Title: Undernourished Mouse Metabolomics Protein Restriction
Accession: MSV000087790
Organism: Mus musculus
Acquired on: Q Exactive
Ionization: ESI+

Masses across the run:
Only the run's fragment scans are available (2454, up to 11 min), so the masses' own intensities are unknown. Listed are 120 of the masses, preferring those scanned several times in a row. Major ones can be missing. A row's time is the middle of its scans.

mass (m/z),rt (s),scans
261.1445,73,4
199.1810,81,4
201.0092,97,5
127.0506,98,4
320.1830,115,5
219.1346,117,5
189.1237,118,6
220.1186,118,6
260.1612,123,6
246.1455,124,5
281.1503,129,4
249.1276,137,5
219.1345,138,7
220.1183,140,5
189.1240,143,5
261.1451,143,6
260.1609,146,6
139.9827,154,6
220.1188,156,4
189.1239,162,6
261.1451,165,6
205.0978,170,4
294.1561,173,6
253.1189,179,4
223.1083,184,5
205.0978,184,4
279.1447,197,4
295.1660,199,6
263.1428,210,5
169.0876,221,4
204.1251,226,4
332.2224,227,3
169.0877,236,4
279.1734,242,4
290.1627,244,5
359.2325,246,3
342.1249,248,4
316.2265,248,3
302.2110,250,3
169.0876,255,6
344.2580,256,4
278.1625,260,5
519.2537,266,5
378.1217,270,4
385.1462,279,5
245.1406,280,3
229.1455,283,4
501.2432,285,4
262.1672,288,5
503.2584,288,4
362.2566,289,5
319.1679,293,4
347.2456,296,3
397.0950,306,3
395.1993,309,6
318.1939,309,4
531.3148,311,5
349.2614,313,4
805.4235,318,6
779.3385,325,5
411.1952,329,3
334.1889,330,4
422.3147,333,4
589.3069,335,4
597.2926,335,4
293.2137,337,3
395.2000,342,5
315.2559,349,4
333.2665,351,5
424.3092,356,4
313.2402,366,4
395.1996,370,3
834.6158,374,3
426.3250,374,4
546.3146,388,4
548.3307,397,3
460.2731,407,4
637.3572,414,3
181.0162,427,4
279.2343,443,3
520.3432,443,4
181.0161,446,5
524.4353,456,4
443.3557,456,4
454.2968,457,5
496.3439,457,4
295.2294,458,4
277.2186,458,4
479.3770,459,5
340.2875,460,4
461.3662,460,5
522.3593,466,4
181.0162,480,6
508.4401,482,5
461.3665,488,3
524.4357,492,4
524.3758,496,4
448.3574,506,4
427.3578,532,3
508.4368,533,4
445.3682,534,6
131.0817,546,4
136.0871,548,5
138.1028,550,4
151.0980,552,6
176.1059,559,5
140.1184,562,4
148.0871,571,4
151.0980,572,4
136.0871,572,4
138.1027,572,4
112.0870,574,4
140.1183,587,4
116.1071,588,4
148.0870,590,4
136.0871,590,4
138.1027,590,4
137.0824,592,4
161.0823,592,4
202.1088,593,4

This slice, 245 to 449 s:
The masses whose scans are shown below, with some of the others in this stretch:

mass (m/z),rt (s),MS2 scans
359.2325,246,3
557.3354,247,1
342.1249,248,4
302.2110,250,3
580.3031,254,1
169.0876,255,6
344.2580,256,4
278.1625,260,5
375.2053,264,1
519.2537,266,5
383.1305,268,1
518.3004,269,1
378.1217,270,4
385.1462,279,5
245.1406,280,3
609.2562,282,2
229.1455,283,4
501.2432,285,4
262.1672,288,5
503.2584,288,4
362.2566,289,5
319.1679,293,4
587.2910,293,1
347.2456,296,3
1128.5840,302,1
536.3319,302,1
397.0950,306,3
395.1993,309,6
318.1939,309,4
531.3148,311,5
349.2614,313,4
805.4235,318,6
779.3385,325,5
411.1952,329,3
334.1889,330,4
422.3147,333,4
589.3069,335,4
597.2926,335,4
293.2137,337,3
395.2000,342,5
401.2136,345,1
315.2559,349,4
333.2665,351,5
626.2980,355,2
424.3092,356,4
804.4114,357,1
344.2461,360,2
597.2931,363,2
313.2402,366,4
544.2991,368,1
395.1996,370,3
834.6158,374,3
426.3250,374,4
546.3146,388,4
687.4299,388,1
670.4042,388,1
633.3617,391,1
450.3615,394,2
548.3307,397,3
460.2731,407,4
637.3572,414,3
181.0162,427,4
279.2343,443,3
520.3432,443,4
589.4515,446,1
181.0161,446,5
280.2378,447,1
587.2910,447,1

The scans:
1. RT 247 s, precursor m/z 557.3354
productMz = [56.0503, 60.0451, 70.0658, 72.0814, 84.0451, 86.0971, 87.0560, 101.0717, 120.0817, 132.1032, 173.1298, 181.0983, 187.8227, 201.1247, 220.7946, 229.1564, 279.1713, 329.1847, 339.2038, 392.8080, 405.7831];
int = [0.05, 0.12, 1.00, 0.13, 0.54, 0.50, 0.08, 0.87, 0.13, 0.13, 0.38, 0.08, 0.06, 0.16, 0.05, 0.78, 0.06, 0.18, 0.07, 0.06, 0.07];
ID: C25H45N6O8+; most likely C25H44N6O8 as [M+H]+. No structure assigned. (p = 0.90).
Peaks:
  56.0503 C3H6N+
  60.0451 C2H6NO+
  70.0658 C4H8N+
  72.0814 C4H10N+
  84.0451 C4H6NO+
  86.0971 C5H12N+
  87.0560 C3H7N2O+
  101.0717 C4H9N2O+
  120.0817 C8H10N+
  132.1032 C6H14NO2+
  173.1298 C8H17N2O2+
  181.0983 C9H13N2O2+
  201.1247 C9H17N2O3+
  229.1564 C11H21N2O3+
  279.1713 C15H23N2O3+
  329.1847 C14H25N4O5+

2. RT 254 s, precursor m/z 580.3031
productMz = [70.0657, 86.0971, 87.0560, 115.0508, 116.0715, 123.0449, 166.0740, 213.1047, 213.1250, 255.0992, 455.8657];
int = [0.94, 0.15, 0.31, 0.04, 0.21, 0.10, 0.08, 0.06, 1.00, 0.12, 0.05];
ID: By mass alone: 116.0715 C5H10NO2+, 87.0560 C3H7N2O+, 86.0971 C5H12N+, 70.0657 C4H8N+. Possible markers: 70.0657 (proline immonium).

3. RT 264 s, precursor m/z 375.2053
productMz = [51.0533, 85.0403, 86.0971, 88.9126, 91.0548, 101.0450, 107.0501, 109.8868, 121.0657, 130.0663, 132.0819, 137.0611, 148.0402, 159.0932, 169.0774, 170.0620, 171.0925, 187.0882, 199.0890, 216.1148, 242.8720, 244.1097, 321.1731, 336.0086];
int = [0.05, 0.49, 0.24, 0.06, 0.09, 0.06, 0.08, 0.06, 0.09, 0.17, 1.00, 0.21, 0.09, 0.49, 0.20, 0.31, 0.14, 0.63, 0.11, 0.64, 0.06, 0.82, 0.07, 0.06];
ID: [M+H]+ of C19H26N4O4; a weak lead is CC(C)CC(NC(=O)C(Cc1c[nH]c2ccccc12)NC(=O)CN)C(=O)O or something close to it. (p = 0.52). Class: Carboxylic acids and derivatives.
Peaks:
  85.0403 C3H5N2O+
  86.0971 C5H12N+
  91.0548 C7H7+
  107.0501 C7H7O+
  121.0657 C8H9O+
  130.0663 C9H8N+
  132.0819 C9H10N+
  137.0611 C8H9O2+
  148.0402 C8H6NO2+
  159.0932 C10H11N2+
  169.0774 C11H9N2+
  170.0620 C11H8NO+
  171.0925 C11H11N2+
  187.0882 C11H11N2O+
  199.0890 C12H11N2O+
  216.1148 C12H14N3O+
  244.1097 C13H14N3O2+
  321.1731 C19H21N4O+ loss of 3 H2O
Possible structures for C19H26N4O4 [M+H]+ (probability):
  CC(C)CC(NC(=O)C(Cc1c[nH]c2ccccc12)NC(=O)CN)C(=O)O: 0.06
  CCC(C)C(NC(=O)C(Cc1c[nH]c2ccccc12)NC(=O)CN)C(=O)O: 0.06
  not listed: 0.88

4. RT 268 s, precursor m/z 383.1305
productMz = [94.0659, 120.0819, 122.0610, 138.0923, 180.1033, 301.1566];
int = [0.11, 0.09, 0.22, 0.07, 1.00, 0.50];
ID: By mass alone: 120.0819 C8H10N+, 94.0659 C6H8N+. Candidate ion formulas, none certain: C17H23N2O6S+, score 0.35.

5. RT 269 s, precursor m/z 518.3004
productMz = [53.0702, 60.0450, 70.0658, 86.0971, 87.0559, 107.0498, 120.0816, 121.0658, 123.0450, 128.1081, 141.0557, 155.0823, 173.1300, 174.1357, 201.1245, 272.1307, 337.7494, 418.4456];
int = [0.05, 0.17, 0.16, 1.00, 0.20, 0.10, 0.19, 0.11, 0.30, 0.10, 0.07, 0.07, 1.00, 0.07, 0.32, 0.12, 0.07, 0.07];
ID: By mass alone: 120.0816 C8H10N+, 87.0559 C3H7N2O+, 86.0971 C5H12N+, 70.0658 C4H8N+, 60.0450 C2H6NO+. Possible markers: 120.0816 (phenylalanine immonium), 86.0971 (leucine or isoleucine immonium), 70.0658 (proline immonium).

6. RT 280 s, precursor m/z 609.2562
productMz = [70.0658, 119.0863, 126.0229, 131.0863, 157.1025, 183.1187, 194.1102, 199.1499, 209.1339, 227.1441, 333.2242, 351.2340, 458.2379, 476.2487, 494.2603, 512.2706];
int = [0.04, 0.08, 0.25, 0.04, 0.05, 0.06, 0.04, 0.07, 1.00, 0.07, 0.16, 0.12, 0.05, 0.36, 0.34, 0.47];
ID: Tentative composition C26H45N2O10S2+. (p = 0.76). Class: Steroids and steroid derivatives.
Peaks:
  70.0658 C4H8N+
  119.0863 C9H11+
  126.0229 C2H8NO3S+
  131.0863 C10H11+
  157.1025 C12H13+
  183.1187 C14H15+
  199.1499 C15H19+
  227.1441 C16H19O+
  476.2487 C23H40O8S+•
  512.2706 C26H42NO7S+ loss of H3NO3S
Possible structures for C26H41NO10S2 [M+NH4]+ (probability):
  CC(CCC(=O)NCCS(=O)(=O)O)C1CCC2C3C(=O)CC4CC(=O)CCC4(C)C3CC(OS(=O)(=O)O)C12C (in silico): 0.11
  CC(CCC(=O)NCCS(=O)(=O)O)C1CCC2C3C(OS(=O)(=O)O)CC4=CC(=O)CCC4(C)C3CC(O)C12C (in silico): 0.04
  not listed: 0.85

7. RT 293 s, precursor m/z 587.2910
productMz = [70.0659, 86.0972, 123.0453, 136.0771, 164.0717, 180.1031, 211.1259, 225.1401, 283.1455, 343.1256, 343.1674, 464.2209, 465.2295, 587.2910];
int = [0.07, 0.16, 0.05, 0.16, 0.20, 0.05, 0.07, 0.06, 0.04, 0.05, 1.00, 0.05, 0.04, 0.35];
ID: Tentatively Phycourobilin, C=CC1=C(C)C(CC2=NC(=Cc3[nH]c(CC4NC(=O)C(C)=C4C=C)c(C)c3CCC(=O)O)C(CCC(=O)O)=C2C)NC1=O (C33H38N4O6, [M+H]+). (p = 0.60). Class: Tetrapyrroles and derivatives.
Peaks:
  70.0659 C4H8N+
  86.0972 C5H12N+
  123.0453 C7H7O2+
  136.0771 C8H10NO+
  164.0717 C9H10NO2+
  180.1031 C10H14NO2+
  211.1259 C14H15N2+
  225.1401 C15H17N2+
  283.1455 C17H19N2O2+
  343.1674 C19H23N2O4+
  464.2209 C26H30N3O5+
  587.2910 C33H39N4O6+ (precursor)
Possible structures for C33H38N4O6 [M+H]+ (probability):
  Phycourobilin, C=CC1=C(C)C(CC2=NC(=Cc3[nH]c(CC4NC(=O)C(C)=C4C=C)c(C)c3CCC(=O)O)C(CCC(=O)O)=C2C)NC1=O: 0.60
  not listed: 0.40

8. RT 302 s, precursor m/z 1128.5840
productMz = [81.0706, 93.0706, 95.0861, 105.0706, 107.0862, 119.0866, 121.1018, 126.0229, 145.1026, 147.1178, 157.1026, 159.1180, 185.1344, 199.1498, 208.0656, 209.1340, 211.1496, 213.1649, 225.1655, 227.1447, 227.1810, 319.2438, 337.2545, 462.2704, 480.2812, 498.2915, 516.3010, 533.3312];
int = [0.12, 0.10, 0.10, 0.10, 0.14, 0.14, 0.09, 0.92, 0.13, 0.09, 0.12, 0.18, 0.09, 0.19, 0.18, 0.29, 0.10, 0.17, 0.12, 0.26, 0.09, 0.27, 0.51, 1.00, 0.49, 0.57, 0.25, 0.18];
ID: By mass alone: 159.1180 C12H15+, 157.1026 C12H13+, 147.1178 C11H15+, 145.1026 C11H13+, 121.1018 C9H13+, 119.0866 C9H11+, 107.0862 C8H11+, 105.0706 C8H9+, 95.0861 C7H11+, 93.0706 C7H9+, 81.0706 C6H9+.

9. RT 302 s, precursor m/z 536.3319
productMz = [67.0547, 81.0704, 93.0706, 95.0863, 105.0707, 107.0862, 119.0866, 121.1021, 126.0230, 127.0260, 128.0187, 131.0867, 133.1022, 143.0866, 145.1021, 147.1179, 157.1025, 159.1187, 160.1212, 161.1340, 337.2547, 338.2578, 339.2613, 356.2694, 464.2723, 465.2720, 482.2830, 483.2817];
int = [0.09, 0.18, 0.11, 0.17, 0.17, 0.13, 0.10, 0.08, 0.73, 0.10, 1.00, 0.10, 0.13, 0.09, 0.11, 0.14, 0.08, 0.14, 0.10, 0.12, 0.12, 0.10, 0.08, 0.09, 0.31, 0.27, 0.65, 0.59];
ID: By mass alone: 161.1340 C12H17+, 159.1187 C12H15+, 157.1025 C12H13+, 147.1179 C11H15+, 145.1021 C11H13+, 143.0866 C11H11+, 133.1022 C10H13+, 131.0867 C10H11+, 121.1021 C9H13+, 119.0866 C9H11+, 107.0862 C8H11+, 105.0707 C8H9+, 95.0863 C7H11+, 93.0706 C7H9+, 81.0704 C6H9+, 67.0547 C5H7+.

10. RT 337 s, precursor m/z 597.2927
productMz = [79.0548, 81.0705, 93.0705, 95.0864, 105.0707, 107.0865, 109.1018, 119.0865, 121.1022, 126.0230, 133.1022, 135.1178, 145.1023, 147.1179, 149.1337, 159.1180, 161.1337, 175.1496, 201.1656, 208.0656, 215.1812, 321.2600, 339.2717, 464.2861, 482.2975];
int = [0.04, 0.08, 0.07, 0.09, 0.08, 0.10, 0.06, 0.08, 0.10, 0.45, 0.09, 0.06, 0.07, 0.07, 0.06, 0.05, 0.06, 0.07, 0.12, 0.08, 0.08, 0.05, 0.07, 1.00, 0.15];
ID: Likely Taurochenodeoxycholic acid 3-sulfate, CC(CCC(=O)NCCS(=O)(=O)O)C1CCC2C3C(O)CC4CC(OS(=O)(=O)O)CCC4(C)C3CCC12C or a close isomer (C26H45NO9S2, [M+NH4]+). (p = 0.88). Class: Steroids and steroid derivatives.
Peaks:
  79.0548 C6H7+
  81.0705 C6H9+
  93.0705 C7H9+
  95.0864 C7H11+
  105.0707 C8H9+
  107.0865 C8H11+
  109.1018 C8H13+
  119.0865 C9H11+
  121.1022 C9H13+
  126.0230 C2H8NO3S+
  133.1022 C10H13+
  135.1178 C10H15+
  145.1023 C11H13+
  147.1179 C11H15+
  149.1337 C11H17+
  159.1180 C12H15+
  161.1337 C12H17+
  175.1496 C13H19+
  201.1656 C15H21+
  208.0656 C7H14NO4S+
  215.1812 C16H23+
  339.2717 C24H35O+
  464.2861 C22H42NO9+
  482.2975 C23H48NO5S2+
Possible structures for C26H45NO9S2 [M+NH4]+ (probability):
  Taurochenodeoxycholic acid 3-sulfate, CC(CCC(=O)NCCS(=O)(=O)O)C1CCC2C3C(O)CC4CC(OS(=O)(=O)O)CCC4(C)C3CCC12C: 0.37
  Taurochenodeoxycholic acid 7-sulfate, CC(CCC(=O)NCCS(=O)(=O)O)C1CCC2C3C(OS(=O)(=O)O)CC4CC(O)CCC4(C)C3CCC12C: 0.12
  taurodeoxycholic acid 3-sulfate, CC(CCC(=O)NCCS(=O)(=O)O)C1CCC2C3CCC4CC(OS(=O)(=O)O)CCC4(C)C3CC(O)C12C: 0.09
  not listed: 0.42

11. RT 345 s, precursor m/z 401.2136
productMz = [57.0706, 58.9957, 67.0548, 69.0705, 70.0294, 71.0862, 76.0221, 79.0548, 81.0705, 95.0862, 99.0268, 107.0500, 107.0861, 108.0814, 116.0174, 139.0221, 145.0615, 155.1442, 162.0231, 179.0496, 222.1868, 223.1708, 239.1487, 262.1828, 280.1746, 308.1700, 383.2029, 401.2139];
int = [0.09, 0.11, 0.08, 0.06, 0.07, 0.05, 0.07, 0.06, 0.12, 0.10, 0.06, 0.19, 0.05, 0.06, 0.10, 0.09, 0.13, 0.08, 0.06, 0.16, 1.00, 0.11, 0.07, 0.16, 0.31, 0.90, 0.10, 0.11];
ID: C19H33N2O5S+; most likely C19H32N2O5S as [M+H]+. No structure assigned. (p = 0.78). Class: Carboxylic acids and derivatives.
Peaks:
  57.0706 C4H9+
  58.9957 C2H3S+
  67.0548 C5H7+
  69.0705 C5H9+
  70.0294 C3H4NO+
  71.0862 C5H11+
  76.0221 C2H6NS+
  79.0548 C6H7+
  81.0705 C6H9+
  95.0862 C7H11+
  99.0268 C5H7S+
  107.0500 C7H7O+
  107.0861 C8H11+
  108.0814 C7H10N+
  116.0174 C4H6NOS+
  139.0221 C7H7OS+
  145.0615 C5H9N2O3+
  155.1442 C10H19O+
  162.0231 C5H8NO3S+
  222.1868 C14H24NO+
  223.1708 C14H23O2+
  239.1487 C14H23OS+
  262.1828 C16H24NO2+
  280.1746 C16H26NOS+
  308.1700 C17H26NO2S+ loss of C2H7NO3
  383.2029 C19H31N2O4S+ loss of H2O
  401.2139 C19H33N2O5S+ (precursor)

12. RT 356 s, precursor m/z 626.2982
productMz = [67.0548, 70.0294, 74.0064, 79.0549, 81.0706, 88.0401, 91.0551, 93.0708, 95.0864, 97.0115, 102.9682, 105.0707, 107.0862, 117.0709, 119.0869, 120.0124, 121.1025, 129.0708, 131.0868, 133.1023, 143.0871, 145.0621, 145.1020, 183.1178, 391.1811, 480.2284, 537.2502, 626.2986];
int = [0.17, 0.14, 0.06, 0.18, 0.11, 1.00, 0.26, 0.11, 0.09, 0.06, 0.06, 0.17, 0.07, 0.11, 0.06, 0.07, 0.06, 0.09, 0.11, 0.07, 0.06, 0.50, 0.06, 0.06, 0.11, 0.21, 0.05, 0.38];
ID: By mass alone: 145.1020 C11H13+, 143.0871 C11H11+, 133.1023 C10H13+, 131.0868 C10H11+, 129.0708 C10H9+, 121.1025 C9H13+, 119.0869 C9H11+, 117.0709 C9H9+, 107.0862 C8H11+, 105.0707 C8H9+, 95.0864 C7H11+, 93.0708 C7H9+, 91.0551 C7H7+, 88.0401 C3H6NO2+, 81.0706 C6H9+, 79.0549 C6H7+, 70.0294 C3H4NO+, 67.0548 C5H7+. Possible markers: 91.0551 (benzyl or tropylium).

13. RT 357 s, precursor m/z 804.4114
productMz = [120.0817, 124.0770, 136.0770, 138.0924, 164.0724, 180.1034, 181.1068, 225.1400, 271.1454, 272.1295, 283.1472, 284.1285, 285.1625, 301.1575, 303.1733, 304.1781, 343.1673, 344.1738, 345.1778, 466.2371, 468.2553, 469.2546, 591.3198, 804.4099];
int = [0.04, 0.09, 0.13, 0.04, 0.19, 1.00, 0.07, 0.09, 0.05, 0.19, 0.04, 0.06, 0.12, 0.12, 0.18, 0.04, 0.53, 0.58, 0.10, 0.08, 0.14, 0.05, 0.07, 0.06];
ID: By mass alone: 136.0770 C8H10NO+, 124.0770 C7H10NO+.

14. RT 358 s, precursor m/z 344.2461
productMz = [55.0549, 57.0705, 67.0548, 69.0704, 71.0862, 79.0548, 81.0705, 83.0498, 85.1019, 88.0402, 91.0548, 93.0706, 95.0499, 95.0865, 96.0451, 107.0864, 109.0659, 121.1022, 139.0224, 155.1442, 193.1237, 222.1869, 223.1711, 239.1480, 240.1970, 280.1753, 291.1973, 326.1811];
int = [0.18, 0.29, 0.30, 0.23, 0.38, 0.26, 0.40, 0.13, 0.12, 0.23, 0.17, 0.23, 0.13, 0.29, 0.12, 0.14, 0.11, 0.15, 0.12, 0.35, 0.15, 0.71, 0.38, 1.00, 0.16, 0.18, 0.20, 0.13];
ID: Ion formula C18H34NO5+; adduct and structure open. A better scan would help confirm this. (p = 0.94).
Peaks:
  55.0549 C4H7+
  57.0705 C4H9+
  67.0548 C5H7+
  69.0704 C5H9+
  71.0862 C5H11+
  79.0548 C6H7+
  81.0705 C6H9+
  83.0498 C5H7O+
  85.1019 C6H13+
  91.0548 C7H7+
  93.0706 C7H9+
  95.0499 C6H7O+
  95.0865 C7H11+
  107.0864 C8H11+
  109.0659 C7H9O+
  121.1022 C9H13+
  155.1442 C10H19O+
  222.1869 C14H24NO+
  223.1711 C14H23O2+
  240.1970 C14H26NO2+
  291.1973 C18H27O3+ loss of 2 H2O + NH3

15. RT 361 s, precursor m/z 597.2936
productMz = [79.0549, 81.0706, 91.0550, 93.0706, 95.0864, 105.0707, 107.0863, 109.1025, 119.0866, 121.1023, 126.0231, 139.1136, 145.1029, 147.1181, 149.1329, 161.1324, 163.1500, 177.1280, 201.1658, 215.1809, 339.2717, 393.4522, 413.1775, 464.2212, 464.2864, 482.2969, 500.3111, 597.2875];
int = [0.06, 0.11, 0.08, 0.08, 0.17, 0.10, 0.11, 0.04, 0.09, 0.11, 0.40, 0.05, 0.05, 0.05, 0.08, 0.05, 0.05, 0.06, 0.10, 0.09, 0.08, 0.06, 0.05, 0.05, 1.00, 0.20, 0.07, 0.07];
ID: Likely Taurochenodeoxycholic acid 3-sulfate, CC(CCC(=O)NCCS(=O)(=O)O)C1CCC2C3C(O)CC4CC(OS(=O)(=O)O)CCC4(C)C3CCC12C or a close isomer (C26H45NO9S2, [M+NH4]+). (p = 0.83). Class: Steroids and steroid derivatives.
Peaks:
  79.0549 C6H7+
  81.0706 C6H9+
  91.0550 C7H7+
  93.0706 C7H9+
  95.0864 C7H11+
  105.0707 C8H9+
  107.0863 C8H11+
  109.1025 C8H13+
  119.0866 C9H11+
  121.1023 C9H13+
  126.0231 C2H8NO3S+
  139.1136 C9H15O+
  145.1029 C11H13+
  147.1181 C11H15+
  149.1329 C11H17+
  163.1500 C12H19+
  177.1280 C12H17O+
  201.1658 C15H21+
  215.1809 C16H23+
  339.2717 C24H35O+
  464.2864 C22H42NO9+
  500.3111 C26H46NO6S+ loss of H3NO3S
  597.2875 C26H49N2O9S2+ (precursor)
Possible structures for C26H45NO9S2 [M+NH4]+ (probability):
  Taurochenodeoxycholic acid 3-sulfate, CC(CCC(=O)NCCS(=O)(=O)O)C1CCC2C3C(O)CC4CC(OS(=O)(=O)O)CCC4(C)C3CCC12C: 0.35
  Taurochenodeoxycholic acid 7-sulfate, CC(CCC(=O)NCCS(=O)(=O)O)C1CCC2C3C(OS(=O)(=O)O)CC4CC(O)CCC4(C)C3CCC12C: 0.12
  taurodeoxycholic acid 3-sulfate, CC(CCC(=O)NCCS(=O)(=O)O)C1CCC2C3CCC4CC(OS(=O)(=O)O)CCC4(C)C3CC(O)C12C: 0.09
  not listed: 0.44

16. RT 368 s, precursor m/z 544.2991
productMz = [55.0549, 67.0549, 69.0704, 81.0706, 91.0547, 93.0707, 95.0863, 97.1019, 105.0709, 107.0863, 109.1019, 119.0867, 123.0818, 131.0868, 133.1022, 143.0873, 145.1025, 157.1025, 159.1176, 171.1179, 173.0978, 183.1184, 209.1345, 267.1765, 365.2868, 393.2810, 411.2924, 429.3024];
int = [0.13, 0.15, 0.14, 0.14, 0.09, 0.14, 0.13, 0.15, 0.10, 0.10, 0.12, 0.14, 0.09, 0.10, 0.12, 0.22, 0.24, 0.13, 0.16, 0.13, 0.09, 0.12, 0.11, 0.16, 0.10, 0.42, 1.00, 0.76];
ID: C27H46NO8S+; most likely C27H42O8S as [M+NH4]+. No structure assigned. (p = 0.96). Class: Steroids and steroid derivatives.
Peaks:
  55.0549 C4H7+
  67.0549 C5H7+
  69.0704 C5H9+
  81.0706 C6H9+
  91.0547 C7H7+
  93.0707 C7H9+
  95.0863 C7H11+
  97.1019 C7H13+
  105.0709 C8H9+
  107.0863 C8H11+
  109.1019 C8H13+
  119.0867 C9H11+
  123.0818 C8H11O+
  131.0868 C10H11+
  133.1022 C10H13+
  143.0873 C11H11+
  145.1025 C11H13+
  157.1025 C12H13+
  159.1176 C12H15+
  171.1179 C13H15+
  173.0978 C12H13O+
  183.1184 C14H15+
  209.1345 C16H17+
  267.1765 C19H23O+
  365.2868 C26H37O+

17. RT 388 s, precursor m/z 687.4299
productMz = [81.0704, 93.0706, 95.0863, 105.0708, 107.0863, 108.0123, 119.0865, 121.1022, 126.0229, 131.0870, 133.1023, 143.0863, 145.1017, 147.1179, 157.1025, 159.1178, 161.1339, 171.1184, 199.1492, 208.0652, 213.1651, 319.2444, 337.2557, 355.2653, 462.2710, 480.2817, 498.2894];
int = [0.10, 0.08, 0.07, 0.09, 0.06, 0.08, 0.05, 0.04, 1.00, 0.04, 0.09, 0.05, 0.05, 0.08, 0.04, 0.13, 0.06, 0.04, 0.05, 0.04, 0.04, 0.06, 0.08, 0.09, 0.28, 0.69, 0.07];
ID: Tentative composition C35H63N2O9S+. This ion alone may not settle the call. (p = 0.69).
Peaks:
  81.0704 C6H9+
  93.0706 C7H9+
  95.0863 C7H11+
  105.0708 C8H9+
  107.0863 C8H11+
  108.0123 C2H6NO2S+
  119.0865 C9H11+
  121.1022 C9H13+
  126.0229 C2H8NO3S+
  131.0870 C10H11+
  133.1023 C10H13+
  143.0863 C11H11+
  145.1017 C11H13+
  147.1179 C11H15+
  157.1025 C12H13+
  159.1178 C12H15+
  161.1339 C12H17+
  171.1184 C13H15+
  199.1492 C15H19+
  208.0652 C7H14NO4S+
  213.1651 C16H21+
  355.2653 C24H35O2+
  462.2710 C22H40NO9+
  480.2817 C26H42NO5S+

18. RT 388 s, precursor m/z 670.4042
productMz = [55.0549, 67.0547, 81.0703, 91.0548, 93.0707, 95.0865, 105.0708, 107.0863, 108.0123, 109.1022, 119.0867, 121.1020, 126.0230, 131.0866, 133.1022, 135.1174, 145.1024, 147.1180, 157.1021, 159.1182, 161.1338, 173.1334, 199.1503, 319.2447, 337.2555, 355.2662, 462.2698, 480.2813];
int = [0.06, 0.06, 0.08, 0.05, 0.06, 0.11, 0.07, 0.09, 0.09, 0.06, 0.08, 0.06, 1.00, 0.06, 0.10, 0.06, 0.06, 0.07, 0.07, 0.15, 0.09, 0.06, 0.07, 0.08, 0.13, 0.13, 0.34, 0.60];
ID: Tentative composition C35H60NO9S+. (p = 0.72).
Peaks:
  55.0549 C4H7+
  67.0547 C5H7+
  81.0703 C6H9+
  91.0548 C7H7+
  93.0707 C7H9+
  95.0865 C7H11+
  105.0708 C8H9+
  107.0863 C8H11+
  108.0123 C2H6NO2S+
  109.1022 C8H13+
  119.0867 C9H11+
  121.1020 C9H13+
  126.0230 C2H8NO3S+
  131.0866 C10H11+
  133.1022 C10H13+
  135.1174 C10H15+
  145.1024 C11H13+
  147.1180 C11H15+
  157.1021 C12H13+
  159.1182 C12H15+
  161.1338 C12H17+
  173.1334 C13H17+
  199.1503 C15H19+
  319.2447 C24H31+
  337.2555 C24H33O+
  355.2662 C24H35O2+
  462.2698 C26H40NO4S+
  480.2813 C26H42NO5S+

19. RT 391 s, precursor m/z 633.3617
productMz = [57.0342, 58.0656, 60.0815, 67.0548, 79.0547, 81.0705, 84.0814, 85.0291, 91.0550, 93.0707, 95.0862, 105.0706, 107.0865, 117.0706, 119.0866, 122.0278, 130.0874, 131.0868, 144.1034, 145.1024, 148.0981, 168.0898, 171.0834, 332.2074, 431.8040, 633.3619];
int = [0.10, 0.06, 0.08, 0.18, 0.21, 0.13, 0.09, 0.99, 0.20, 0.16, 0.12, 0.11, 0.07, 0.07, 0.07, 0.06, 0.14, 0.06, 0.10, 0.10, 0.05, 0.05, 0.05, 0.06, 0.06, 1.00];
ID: By mass alone: 148.0981 C6H14NO3+, 145.1024 C11H13+, 144.1034 C7H14NO2+, 131.0868 C10H11+, 119.0866 C9H11+, 117.0706 C9H9+, 107.0865 C8H11+, 105.0706 C8H9+, 95.0862 C7H11+, 93.0707 C7H9+, 91.0550 C7H7+, 85.0291 C4H5O2+, 84.0814 C5H10N+, 81.0705 C6H9+, 79.0547 C6H7+, 67.0548 C5H7+, 60.0815 C3H10N+, 58.0656 C3H8N+, 57.0342 C3H5O+. Possible markers: 91.0550 (benzyl or tropylium), 85.0291 (the acylcarnitine marker).

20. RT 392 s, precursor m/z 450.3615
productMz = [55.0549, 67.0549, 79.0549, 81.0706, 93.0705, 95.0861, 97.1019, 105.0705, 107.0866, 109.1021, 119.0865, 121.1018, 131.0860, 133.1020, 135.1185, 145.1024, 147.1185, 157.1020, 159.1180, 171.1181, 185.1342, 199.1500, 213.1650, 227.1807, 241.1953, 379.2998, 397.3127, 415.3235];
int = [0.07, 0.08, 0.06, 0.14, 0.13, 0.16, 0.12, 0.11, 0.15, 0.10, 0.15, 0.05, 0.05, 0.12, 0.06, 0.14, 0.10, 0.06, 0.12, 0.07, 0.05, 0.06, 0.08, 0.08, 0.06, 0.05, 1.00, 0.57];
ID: C27H48NO4+; most likely C27H44O4 as [M+NH4]+. No structure assigned. (p = 0.86). Class: Steroids and steroid derivatives.
Peaks:
  55.0549 C4H7+
  67.0549 C5H7+
  79.0549 C6H7+
  81.0706 C6H9+
  93.0705 C7H9+
  95.0861 C7H11+
  97.1019 C7H13+
  105.0705 C8H9+
  107.0866 C8H11+
  109.1021 C8H13+
  119.0865 C9H11+
  121.1018 C9H13+
  131.0860 C10H11+
  133.1020 C10H13+
  135.1185 C10H15+
  145.1024 C11H13+
  147.1185 C11H15+
  157.1020 C12H13+
  159.1180 C12H15+
  171.1181 C13H15+
  185.1342 C14H17+
  199.1500 C15H19+
  213.1650 C16H21+
  227.1807 C17H23+
  241.1953 C18H25+
  397.3127 C27H41O2+ loss of 2 H2O + NH3
  415.3235 C27H43O3+ loss of H2O + NH3
Possible structures for C27H44O4 [M+NH4]+ (probability):
  3beta,7alpha-Dihydroxy-5-cholestenoate, CC(CCCC(C)C1CCC2C3C(O)C=C4CC(O)CCC4(C)C3CCC12C)C(=O)O: 0.17
  CC(CCCC(C)C1CCC2C3=CCC4CC(O)CCC4(C)C3CC(O)C21C)C(=O)O (in silico): 0.03
  not listed: 0.80

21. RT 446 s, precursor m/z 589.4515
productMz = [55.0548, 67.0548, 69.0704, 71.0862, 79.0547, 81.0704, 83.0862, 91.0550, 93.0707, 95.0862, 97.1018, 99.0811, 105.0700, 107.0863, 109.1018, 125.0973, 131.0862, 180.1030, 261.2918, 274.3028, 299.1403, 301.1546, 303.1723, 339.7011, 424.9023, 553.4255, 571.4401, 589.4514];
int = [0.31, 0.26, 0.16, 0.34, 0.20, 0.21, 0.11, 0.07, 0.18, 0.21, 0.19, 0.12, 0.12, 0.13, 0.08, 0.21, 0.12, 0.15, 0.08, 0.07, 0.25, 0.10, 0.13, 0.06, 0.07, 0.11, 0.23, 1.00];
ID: Ion formula C36H61O6+; adduct and structure open. A better scan would help confirm this. (p = 0.95).
Peaks:
  55.0548 C4H7+
  67.0548 C5H7+
  69.0704 C5H9+
  71.0862 C5H11+
  79.0547 C6H7+
  81.0704 C6H9+
  83.0862 C6H11+
  91.0550 C7H7+
  93.0707 C7H9+
  95.0862 C7H11+
  97.1018 C7H13+
  99.0811 C6H11O+
  105.0700 C8H9+
  107.0863 C8H11+
  109.1018 C8H13+
  125.0973 C8H13O+
  131.0862 C10H11+
  571.4401 C36H59O5+ loss of H2O
  589.4514 C36H61O6+ (precursor)

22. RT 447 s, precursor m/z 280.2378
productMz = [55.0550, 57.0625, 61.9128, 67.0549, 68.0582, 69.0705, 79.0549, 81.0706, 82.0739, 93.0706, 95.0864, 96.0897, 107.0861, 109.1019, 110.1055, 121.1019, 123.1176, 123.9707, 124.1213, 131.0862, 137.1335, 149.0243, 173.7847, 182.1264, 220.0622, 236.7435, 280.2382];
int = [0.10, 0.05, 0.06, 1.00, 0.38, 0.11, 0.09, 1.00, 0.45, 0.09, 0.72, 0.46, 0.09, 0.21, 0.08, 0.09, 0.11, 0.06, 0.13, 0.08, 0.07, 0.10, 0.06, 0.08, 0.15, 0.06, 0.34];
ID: Ion formula C18H31O2+; adduct and structure open. (p = 0.97) Class: Fatty Acyls. The selected precursor is its M+1 isotope peak.

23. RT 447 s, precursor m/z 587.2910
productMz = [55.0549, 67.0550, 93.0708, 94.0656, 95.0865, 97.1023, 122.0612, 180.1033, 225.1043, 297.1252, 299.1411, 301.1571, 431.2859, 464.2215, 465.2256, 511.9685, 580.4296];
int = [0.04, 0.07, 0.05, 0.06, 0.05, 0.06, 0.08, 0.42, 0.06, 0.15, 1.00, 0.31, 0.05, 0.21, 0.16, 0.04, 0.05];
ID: C33H39N4O6+; most likely C33H38N4O6 as [M+H]+. No structure assigned. (p = 0.79). Class: Tetrapyrroles and derivatives.
Peaks:
  55.0549 C4H7+
  67.0550 C5H7+
  93.0708 C7H9+
  94.0656 C6H8N+
  95.0865 C7H11+
  97.1023 C7H13+
  122.0612 C7H8NO+
  180.1033 C10H14NO2+
  225.1043 C14H13N2O+
  297.1252 C17H17N2O3+
  299.1411 C17H19N2O3+
  301.1571 C17H21N2O3+
  431.2859 C27H35N4O+
  464.2215 C26H30N3O5+
Possible structures for C33H38N4O6 [M+H]+ (probability):
  C=CC1=C(C)C(=Cc2[nH]c(Cc3[nH]c(CC4NC(=O)C(C)=C4C=C)c(C)c3CCC(=O)O)c(CCC(=O)O)c2C)NC1=O: 0.46
  C=CC1=C(C)C(=Cc2[nH]c(Cc3[nH]c(CC4NC(=O)C(C)=C4C=C)c(C)c3CCOC=O)c(CCC(=O)O)c2C)NC1=O: 0.04
  C=CC1=C(C)C(Cc2[nH]c(C3CC(=O)c4c3[nH]c(Cc3[nH]c(C=O)c(C)c3CCO)c4C)c(CCC(=O)O)c2C)NC1=O: 0.03
  not listed: 0.47

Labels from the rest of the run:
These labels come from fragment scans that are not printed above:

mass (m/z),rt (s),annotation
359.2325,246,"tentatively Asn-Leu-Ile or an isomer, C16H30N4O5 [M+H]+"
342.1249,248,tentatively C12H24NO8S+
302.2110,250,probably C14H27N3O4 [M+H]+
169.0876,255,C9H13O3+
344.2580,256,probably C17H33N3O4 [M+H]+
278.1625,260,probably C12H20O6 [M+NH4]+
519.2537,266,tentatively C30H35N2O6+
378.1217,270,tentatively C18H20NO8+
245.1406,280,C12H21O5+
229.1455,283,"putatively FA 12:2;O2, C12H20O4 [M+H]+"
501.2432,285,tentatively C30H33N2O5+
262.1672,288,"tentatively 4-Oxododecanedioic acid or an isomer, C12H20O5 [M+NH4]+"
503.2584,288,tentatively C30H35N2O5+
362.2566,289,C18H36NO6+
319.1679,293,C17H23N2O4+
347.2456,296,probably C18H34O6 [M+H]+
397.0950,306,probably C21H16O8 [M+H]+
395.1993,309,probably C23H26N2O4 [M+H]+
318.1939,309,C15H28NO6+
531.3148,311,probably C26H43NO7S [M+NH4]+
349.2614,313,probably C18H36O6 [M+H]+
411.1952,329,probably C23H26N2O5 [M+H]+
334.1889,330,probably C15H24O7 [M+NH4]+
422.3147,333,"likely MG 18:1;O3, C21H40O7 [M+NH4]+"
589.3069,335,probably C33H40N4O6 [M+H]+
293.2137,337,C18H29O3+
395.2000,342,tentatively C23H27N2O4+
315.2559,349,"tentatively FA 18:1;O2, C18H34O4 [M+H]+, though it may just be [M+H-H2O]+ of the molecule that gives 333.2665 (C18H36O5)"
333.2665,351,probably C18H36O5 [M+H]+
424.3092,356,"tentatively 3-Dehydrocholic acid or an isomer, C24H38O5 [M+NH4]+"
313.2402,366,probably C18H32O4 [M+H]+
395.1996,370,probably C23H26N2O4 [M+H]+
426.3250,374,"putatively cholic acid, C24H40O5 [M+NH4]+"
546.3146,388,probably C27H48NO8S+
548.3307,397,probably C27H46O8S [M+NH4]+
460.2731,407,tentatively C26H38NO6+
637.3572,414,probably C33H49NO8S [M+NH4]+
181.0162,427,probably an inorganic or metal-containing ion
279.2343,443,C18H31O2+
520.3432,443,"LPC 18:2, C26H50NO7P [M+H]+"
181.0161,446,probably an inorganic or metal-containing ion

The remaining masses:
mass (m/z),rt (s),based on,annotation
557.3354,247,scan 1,probably C25H44N6O8 [M+H]+
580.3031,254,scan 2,unknown
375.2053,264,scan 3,"tentatively CC(C)CC(NC(=O)C(Cc1c[nH]c2ccccc12)NC(=O)CN)C(=O)O or an isomer, C19H26N4O4 [M+H]+"
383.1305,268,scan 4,unknown
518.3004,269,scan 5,unknown
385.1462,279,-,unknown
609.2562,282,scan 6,tentatively C26H45N2O10S2+
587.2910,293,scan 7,"tentatively Phycourobilin, C33H38N4O6 [M+H]+"
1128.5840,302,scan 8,unknown
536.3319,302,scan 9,unknown
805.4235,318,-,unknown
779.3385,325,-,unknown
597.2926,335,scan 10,"likely Taurochenodeoxycholic acid 3-sulfate or an isomer, C26H45NO9S2 [M+NH4]+"
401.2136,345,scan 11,probably C19H32N2O5S [M+H]+
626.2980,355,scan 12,unknown
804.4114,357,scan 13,unknown
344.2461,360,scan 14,probably C18H34NO5+
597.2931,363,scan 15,"likely Taurochenodeoxycholic acid 3-sulfate or an isomer, C26H45NO9S2 [M+NH4]+"
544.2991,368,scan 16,probably C27H42O8S [M+NH4]+
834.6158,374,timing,probably [2M+NH4]+ of the molecule that gives 426.3250 (putatively cholic acid)
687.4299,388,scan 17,tentatively C35H63N2O9S+
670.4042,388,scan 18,tentatively C35H60NO9S+
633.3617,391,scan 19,unknown
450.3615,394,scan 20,probably C27H44O4 [M+NH4]+
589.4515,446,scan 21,probably C36H61O6+
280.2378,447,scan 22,perhaps an isotope peak of C18H31O2+
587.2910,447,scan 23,probably C33H38N4O6 [M+H]+

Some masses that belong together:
- At 374 s, 2 masses probably come from one molecule, putatively cholic acid (C24H40O5): 426.3250 [M+NH4]+ and 834.6158 [2M+NH4]+.